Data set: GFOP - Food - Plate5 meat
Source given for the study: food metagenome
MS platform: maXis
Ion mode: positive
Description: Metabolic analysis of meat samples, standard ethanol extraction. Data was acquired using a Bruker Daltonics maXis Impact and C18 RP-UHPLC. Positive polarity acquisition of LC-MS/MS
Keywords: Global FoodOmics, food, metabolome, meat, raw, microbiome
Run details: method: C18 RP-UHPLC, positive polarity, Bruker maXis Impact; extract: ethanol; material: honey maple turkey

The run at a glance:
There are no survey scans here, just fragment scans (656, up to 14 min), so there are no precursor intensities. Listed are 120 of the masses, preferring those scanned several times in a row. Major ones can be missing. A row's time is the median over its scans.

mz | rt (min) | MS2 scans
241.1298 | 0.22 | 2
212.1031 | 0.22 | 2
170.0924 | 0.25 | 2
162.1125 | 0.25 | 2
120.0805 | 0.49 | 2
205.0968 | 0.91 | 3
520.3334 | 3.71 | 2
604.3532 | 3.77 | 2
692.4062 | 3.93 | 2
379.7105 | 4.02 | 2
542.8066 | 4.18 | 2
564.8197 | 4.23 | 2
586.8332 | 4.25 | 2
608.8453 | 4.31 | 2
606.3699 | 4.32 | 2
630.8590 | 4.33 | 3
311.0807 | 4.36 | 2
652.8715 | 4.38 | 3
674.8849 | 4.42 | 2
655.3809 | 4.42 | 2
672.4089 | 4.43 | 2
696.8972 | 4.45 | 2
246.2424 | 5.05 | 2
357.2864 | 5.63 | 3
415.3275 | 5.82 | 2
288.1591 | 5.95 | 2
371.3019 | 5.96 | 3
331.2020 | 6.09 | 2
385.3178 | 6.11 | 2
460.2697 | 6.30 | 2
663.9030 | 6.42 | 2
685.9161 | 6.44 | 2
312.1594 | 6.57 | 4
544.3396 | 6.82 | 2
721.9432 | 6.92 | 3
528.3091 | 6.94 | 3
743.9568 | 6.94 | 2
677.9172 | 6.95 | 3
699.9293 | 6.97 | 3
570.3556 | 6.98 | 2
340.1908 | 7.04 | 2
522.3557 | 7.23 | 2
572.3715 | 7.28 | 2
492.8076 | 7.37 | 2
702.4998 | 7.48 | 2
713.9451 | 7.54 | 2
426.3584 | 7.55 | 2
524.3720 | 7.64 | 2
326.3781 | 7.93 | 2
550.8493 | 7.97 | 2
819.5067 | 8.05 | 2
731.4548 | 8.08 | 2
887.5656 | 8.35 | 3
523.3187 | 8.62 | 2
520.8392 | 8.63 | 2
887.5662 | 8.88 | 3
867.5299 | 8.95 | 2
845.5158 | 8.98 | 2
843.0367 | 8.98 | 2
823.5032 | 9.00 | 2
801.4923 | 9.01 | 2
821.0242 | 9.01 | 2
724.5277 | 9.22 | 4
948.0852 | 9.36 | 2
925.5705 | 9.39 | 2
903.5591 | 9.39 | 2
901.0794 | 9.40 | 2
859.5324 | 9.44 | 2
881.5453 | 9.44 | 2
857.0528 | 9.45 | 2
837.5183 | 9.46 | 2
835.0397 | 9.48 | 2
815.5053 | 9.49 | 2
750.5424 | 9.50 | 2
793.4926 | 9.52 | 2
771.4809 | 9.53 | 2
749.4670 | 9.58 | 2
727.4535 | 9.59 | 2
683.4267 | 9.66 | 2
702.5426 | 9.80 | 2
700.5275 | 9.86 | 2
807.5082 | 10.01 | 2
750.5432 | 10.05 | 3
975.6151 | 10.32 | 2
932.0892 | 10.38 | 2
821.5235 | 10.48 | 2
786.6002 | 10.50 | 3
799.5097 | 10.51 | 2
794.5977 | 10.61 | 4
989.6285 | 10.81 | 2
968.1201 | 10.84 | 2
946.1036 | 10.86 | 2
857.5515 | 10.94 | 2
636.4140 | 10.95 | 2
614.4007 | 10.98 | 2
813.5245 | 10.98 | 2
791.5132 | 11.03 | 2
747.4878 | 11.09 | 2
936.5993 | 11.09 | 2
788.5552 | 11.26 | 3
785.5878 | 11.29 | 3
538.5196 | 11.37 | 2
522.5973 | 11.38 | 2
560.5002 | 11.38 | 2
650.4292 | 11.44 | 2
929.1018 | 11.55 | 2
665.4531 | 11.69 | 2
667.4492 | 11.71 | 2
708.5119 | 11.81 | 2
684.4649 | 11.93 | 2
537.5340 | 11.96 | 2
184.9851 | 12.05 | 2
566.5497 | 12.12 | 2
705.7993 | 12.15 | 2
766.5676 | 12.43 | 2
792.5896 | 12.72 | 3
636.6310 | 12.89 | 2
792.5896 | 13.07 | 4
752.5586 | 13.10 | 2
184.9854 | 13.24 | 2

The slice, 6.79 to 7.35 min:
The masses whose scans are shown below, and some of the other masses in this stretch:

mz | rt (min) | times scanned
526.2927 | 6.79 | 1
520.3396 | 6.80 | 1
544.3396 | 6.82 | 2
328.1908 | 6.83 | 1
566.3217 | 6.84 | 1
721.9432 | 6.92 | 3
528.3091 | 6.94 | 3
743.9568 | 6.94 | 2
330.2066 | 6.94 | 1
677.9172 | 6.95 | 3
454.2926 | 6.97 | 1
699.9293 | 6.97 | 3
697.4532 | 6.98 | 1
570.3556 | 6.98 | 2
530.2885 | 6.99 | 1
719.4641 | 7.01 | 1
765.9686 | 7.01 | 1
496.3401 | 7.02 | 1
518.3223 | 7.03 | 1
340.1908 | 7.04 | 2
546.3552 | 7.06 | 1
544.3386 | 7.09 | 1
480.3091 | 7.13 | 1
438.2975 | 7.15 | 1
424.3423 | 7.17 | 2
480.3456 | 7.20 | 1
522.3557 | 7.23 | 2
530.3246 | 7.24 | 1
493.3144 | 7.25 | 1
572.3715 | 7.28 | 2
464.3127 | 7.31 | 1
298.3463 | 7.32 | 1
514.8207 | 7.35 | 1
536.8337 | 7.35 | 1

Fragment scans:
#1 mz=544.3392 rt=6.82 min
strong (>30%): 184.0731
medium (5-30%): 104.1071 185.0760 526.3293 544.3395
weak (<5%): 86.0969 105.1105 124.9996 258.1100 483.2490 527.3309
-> Lipid: LPC 20:4 (C28H50NO7P, [M+H]+).
Peak formulas, by exact mass:
- 544.3395 = C28H51NO7P+ (precursor)
- 526.3293 = C28H49NO6P+ (H2O lost)
- 184.0731 = C5H15NO4P+
- 124.9996 = C2H6O4P+
- 104.1071 = C5H14NO+

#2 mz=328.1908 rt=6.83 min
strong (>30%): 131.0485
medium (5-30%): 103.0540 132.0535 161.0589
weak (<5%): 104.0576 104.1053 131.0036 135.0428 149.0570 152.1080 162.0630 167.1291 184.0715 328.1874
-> Composition C20H26NO3+; not identified further. (p = 1.00). Likely class: Benzodioxoles.
Peak formulas, by exact mass:
- 328.1874 = C20H26NO3+ (precursor)
- 161.0589 = C10H9O2+ (C10H17NO lost)
- 131.0485 = C9H7O+ (C11H19NO2 lost)
- 103.0540 = C8H7+

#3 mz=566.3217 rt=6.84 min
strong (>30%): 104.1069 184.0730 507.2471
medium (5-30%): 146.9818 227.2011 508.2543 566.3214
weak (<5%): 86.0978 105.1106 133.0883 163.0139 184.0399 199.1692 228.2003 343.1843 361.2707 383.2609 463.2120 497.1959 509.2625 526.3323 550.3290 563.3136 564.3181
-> Elutes with scan 1, and the two masses fit one molecule, C28H50NO7P, as [M+H]+ there and [M+Na]+ here. So this ion is probably C28H50NNaO7P+.
Peak formulas, by exact mass:
- 509.2625 = C25H43NaO7P+ (C3H7N lost)
- 508.2543 = C25H42NaO7P+•
- 507.2471 = C25H41NaO7P+ (C3H9N lost)
- 361.2707 = C21H38NaO3+
- 227.2011 = C14H27O2+
- 184.0399 = C11H6NO2+
- 146.9818 = C2H5NaO4P+
- 104.1069 = C5H14NO+

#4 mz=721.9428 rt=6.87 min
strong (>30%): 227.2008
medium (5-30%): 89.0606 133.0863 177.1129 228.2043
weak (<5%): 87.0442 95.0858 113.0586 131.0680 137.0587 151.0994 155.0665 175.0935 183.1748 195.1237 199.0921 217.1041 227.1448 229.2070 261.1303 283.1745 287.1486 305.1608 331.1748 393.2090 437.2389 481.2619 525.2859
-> Fragments with one fitting formula: 133.0863 C6H13O3+, 89.0606 C4H9O2+. Commonly read as 133.0863 (polyethylene glycol unit), though other structures fit.

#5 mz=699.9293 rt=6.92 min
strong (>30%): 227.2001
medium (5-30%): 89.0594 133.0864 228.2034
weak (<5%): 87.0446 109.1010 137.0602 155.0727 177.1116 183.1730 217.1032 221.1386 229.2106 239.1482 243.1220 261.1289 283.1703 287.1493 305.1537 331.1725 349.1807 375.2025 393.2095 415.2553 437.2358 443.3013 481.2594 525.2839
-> Fragments with one fitting formula: 133.0864 C6H13O3+, 89.0594 C4H9O2+. Commonly read as 133.0864 (polyethylene glycol unit), though other structures fit.

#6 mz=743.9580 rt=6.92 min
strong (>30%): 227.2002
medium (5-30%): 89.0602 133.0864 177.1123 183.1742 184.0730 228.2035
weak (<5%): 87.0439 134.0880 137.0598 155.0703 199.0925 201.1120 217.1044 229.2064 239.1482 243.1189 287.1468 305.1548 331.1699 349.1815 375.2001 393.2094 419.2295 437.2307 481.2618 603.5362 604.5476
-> Fragments with one fitting formula: 133.0864 C6H13O3+, 89.0602 C4H9O2+. Commonly read as 133.0864 (polyethylene glycol unit), though other structures fit.

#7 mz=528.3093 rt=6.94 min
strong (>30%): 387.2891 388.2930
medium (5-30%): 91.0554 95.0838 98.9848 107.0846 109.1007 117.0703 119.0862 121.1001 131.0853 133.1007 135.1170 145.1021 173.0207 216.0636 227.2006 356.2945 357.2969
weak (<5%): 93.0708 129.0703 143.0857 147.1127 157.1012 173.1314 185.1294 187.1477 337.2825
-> lysophosphatidylethanolamine; LPE 22:5; C27H46NO7P; [M+H]+. Double-bond position and branching are not determined.
Peak formulas, by exact mass:
- 387.2891 = C25H39O3+ (C2H8NO4P lost)
- 356.2945 = C24H38NO+ (C3H9O6P lost)
- 227.2006 = C14H27O2+
- 216.0636 = C5H15NO6P+
- 173.0207 = C3H10O6P+
- 157.1012 = C12H13+
- 143.0857 = C11H11+
- 135.1170 = C10H15+
- 133.1007 = C10H13+
- 131.0853 = C10H11+
- 121.1001 = C9H13+
- 119.0862 = C9H11+
- 117.0703 = C9H9+
- 109.1007 = C8H13+
- 107.0846 = C8H11+
- 98.9848 = H4O4P+
- 93.0708 = C7H9+

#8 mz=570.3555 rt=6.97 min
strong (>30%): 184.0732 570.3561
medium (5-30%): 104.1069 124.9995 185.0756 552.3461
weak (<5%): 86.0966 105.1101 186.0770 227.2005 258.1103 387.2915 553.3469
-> [M+H]+ of LPC 22:5, C30H52NO7P (rule-based lipid annotation).
Peak formulas, by exact mass:
- 570.3561 = C30H53NO7P+ (precursor)
- 552.3461 = C30H51NO6P+ (H2O lost)
- 227.2005 = C14H27O2+
- 184.0732 = C5H15NO4P+
- 124.9995 = C2H6O4P+
- 104.1069 = C5H14NO+

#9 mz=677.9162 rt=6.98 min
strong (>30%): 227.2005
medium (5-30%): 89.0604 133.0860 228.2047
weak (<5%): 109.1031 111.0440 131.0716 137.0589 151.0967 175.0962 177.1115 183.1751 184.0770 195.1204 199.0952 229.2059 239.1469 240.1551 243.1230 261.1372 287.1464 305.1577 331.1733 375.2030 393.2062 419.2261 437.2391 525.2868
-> Fragments with one fitting formula: 133.0860 C6H13O3+, 89.0604 C4H9O2+.

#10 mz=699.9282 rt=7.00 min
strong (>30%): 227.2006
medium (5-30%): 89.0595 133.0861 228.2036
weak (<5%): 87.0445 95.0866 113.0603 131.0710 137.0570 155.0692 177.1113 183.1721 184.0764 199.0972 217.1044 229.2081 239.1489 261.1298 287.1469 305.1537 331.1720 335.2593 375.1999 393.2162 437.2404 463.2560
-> Fragments with one fitting formula: 133.0861 C6H13O3+, 89.0595 C4H9O2+.

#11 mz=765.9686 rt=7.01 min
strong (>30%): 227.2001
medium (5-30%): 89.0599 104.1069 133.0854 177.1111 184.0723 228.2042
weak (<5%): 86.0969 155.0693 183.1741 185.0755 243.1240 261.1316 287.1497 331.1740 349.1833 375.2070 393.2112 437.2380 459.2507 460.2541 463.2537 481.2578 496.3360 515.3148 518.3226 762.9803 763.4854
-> Fragments with one fitting formula: 104.1069 C5H14NO+, 89.0599 C4H9O2+.

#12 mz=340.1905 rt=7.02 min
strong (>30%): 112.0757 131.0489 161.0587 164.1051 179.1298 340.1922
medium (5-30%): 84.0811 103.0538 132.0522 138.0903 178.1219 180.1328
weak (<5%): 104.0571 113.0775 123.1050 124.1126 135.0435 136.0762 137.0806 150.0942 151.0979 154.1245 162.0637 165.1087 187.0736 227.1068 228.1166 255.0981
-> Composition C21H26NO3+; not identified further. (p = 0.99). Likely class: Benzodioxoles.
Peak formulas, by exact mass:
- 340.1922 = C21H26NO3+ (precursor)
- 227.1068 = C15H15O2+ (C6H11NO lost)
- 179.1298 = C11H17NO+•
- 178.1219 = C11H16NO+ (C10H10O2 lost)
- 161.0587 = C10H9O2+ (C11H17NO lost)
- 138.0903 = C8H12NO+
- 131.0489 = C9H7O+
- 112.0757 = C6H10NO+
- 103.0538 = C8H7+
- 84.0811 = C5H10N+

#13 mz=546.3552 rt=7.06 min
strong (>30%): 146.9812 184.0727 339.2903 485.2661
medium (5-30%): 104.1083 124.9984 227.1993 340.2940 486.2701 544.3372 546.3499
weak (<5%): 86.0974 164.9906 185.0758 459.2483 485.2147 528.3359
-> C28H53NO7P+; most likely C28H52NO7P as [M+H]+. No structure assigned. (p = 0.84).
Peak formulas, by exact mass:
- 546.3499 = C28H53NO7P+ (precursor)
- 339.2903 = C21H39O3+
- 227.1993 = C14H27O2+
- 184.0727 = C5H15NO4P+

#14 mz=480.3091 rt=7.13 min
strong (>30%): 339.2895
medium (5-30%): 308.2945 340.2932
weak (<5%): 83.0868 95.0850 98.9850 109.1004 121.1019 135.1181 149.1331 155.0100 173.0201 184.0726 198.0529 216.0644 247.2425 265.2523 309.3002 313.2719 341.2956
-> LPE 18:1, C23H46NO7P, [M+H]+; lysophosphatidylethanolamine by its class-specific fragments.
Peak formulas, by exact mass:
- 339.2895 = C21H39O3+ (C2H8NO4P lost)
- 308.2945 = C20H38NO+ (C3H9O6P lost)

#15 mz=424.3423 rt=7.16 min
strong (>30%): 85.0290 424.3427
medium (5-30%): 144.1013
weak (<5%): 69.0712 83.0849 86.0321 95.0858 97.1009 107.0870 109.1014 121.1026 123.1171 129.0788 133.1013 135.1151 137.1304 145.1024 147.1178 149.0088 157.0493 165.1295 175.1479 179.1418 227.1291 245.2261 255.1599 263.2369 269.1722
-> Lipid CAR 18:2 (C25H46NO4, [M]+); chains and positions are not fixed. (p = 0.93).
Peak formulas, by exact mass:
- 424.3427 = C25H46NO4+ (precursor)
- 263.2369 = C18H31O+ (C7H15NO3 lost)
- 144.1013 = C7H14NO2+
- 109.1014 = C8H13+
- 97.1009 = C7H13+
- 95.0858 = C7H11+
- 85.0290 = C4H5O2+

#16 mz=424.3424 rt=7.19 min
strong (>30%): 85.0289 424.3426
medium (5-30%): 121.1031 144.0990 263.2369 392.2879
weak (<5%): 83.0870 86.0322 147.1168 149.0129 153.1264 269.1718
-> Likely the lipid CAR 18:2 (C25H46NO4, [M]+). This scan alone may not settle the call. (p = 0.87).
Peak formulas, by exact mass:
- 424.3426 = C25H46NO4+ (precursor)
- 263.2369 = C18H31O+ (C7H15NO3 lost)
- 153.1264 = C10H17O+
- 147.1168 = C11H15+
- 85.0289 = C4H5O2+

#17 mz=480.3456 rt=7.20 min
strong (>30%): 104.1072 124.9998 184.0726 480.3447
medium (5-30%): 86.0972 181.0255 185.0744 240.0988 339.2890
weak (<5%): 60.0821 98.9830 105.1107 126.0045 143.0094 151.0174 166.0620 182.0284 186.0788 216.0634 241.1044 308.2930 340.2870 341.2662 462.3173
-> C24H51NO6P+; most likely C24H50NO6P as [M+H]+. No structure assigned. (p = 0.99). Likely class: Glycerophospholipids.
Peak formulas, by exact mass:
- 480.3447 = C24H51NO6P+ (precursor)
- 339.2890 = C21H39O3+
- 240.0988 = C8H19NO5P+
- 184.0726 = C5H15NO4P+
- 181.0255 = C5H10O5P+
- 166.0620 = C5H13NO3P+
- 124.9998 = C2H6O4P+
- 104.1072 = C5H14NO+
- 86.0972 = C5H12N+

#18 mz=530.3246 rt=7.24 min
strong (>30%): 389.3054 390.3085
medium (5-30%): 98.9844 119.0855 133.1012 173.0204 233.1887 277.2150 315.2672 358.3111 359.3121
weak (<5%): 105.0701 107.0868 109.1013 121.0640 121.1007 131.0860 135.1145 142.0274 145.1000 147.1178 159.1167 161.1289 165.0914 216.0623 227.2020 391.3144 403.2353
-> LPE 22:4, C27H48NO7P, [M+H]+; lysophosphatidylethanolamine by its class-specific fragments.
Peak formulas, by exact mass:
- 389.3054 = C25H41O3+ (C2H8NO4P lost)
- 358.3111 = C24H40NO+ (C3H9O6P lost)
- 315.2672 = C22H35O+
- 277.2150 = C18H29O2+
- 233.1887 = C16H25O+
- 216.0623 = C5H15NO6P+
- 173.0204 = C3H10O6P+
- 145.1000 = C11H13+
- 133.1012 = C10H13+
- 119.0855 = C9H11+
- 98.9844 = H4O4P+

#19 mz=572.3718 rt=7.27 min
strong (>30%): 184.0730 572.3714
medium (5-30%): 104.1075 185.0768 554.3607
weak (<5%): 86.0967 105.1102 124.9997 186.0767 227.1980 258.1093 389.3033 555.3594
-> LPC 22:4, C30H54NO7P, [M+H]+; lysophosphatidylcholine by its class-specific fragments.
Peak formulas, by exact mass:
- 572.3714 = C30H55NO7P+ (precursor)
- 554.3607 = C30H53NO6P+ (H2O lost)
- 184.0730 = C5H15NO4P+
- 124.9997 = C2H6O4P+
- 104.1075 = C5H14NO+

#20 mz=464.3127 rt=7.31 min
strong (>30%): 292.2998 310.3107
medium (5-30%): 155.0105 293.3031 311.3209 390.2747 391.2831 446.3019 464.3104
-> C23H46NO6P, seen as [M+H]+: LPE O-18:2.
Peak formulas, by exact mass:
- 464.3104 = C23H47NO6P+ (precursor)
- 446.3019 = C23H45NO5P+ (H2O lost)
- 390.2747 = C20H41NO4P+ (C3H6O2 lost)
- 310.3107 = C20H40NO+ (C3H7O5P lost)
- 292.2998 = C20H38N+ (C3H9O6P lost)
- 155.0105 = C3H8O5P+

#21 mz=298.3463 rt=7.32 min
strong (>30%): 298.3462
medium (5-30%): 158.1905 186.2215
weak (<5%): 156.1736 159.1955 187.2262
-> Composition C20H44N+; not identified further. (p = 1.00). Likely class: Organonitrogen compounds.
Peak formulas, by exact mass:
- 298.3462 = C20H44N+ (precursor)
- 186.2215 = C12H28N+ (C8H16 lost)
- 158.1905 = C10H24N+ (C10H20 lost)
- 156.1736 = C10H22N+ (C10H22 lost)

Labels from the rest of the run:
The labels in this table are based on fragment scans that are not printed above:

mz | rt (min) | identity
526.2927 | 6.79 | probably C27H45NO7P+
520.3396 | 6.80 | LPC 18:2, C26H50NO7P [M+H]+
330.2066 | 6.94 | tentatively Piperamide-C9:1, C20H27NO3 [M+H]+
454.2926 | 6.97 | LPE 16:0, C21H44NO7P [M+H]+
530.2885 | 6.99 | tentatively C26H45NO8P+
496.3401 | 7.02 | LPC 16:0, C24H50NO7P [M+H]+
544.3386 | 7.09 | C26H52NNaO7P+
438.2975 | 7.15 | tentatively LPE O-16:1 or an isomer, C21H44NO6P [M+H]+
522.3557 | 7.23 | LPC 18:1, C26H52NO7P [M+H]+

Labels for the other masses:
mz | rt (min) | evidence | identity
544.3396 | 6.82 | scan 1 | LPC 20:4, C28H50NO7P [M+H]+
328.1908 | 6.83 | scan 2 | C20H26NO3+
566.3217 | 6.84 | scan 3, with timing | probably [M+Na]+ of the molecule that gives 544.3396 (LPC 20:4)
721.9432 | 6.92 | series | likely a PEG-type polymer or detergent, in a series with steps of C2H4O
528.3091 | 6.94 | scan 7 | LPE 22:5, C27H46NO7P [M+H]+
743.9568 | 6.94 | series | likely a PEG-type polymer or detergent, in a series with steps of C2H4O
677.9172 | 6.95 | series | likely a PEG-type polymer or detergent, in a series with steps of C2H4O
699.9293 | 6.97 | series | likely a PEG-type polymer or detergent, in a series with steps of C2H4O
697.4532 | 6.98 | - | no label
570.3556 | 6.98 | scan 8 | LPC 22:5, C30H52NO7P [M+H]+
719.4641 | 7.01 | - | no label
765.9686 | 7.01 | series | likely a PEG-type polymer or detergent, in a series with steps of C2H4O
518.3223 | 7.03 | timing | probably [M+Na]+ of the molecule that gives 496.3401 (LPC 16:0)
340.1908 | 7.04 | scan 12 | C21H26NO3+
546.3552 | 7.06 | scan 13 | probably C28H52NO7P [M+H]+
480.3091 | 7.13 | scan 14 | LPE 18:1, C23H46NO7P [M+H]+
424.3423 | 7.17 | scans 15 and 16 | CAR 18:2, C25H46NO4 [M]+
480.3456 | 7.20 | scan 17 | probably C24H50NO6P [M+H]+
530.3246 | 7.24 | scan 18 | LPE 22:4, C27H48NO7P [M+H]+
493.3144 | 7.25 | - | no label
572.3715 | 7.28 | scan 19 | LPC 22:4, C30H54NO7P [M+H]+
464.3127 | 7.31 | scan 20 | putatively LPE O-18:2, C23H46NO6P [M+H]+
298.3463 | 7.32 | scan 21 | C20H44N+
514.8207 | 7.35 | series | likely a PEG-type polymer or detergent, in a series with steps of C2H4O
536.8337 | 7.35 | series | likely a PEG-type polymer or detergent, in a series with steps of C2H4O

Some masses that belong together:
- At 6.82 min, 2 masses probably come from one molecule, LPC 20:4 (C28H50NO7P): 544.3396 [M+H]+ and 566.3217 [M+Na]+.
- At 7.02 min, 2 masses probably come from one molecule, LPC 16:0 (C24H50NO7P): 496.3401 [M+H]+ and 518.3223 [M+Na]+.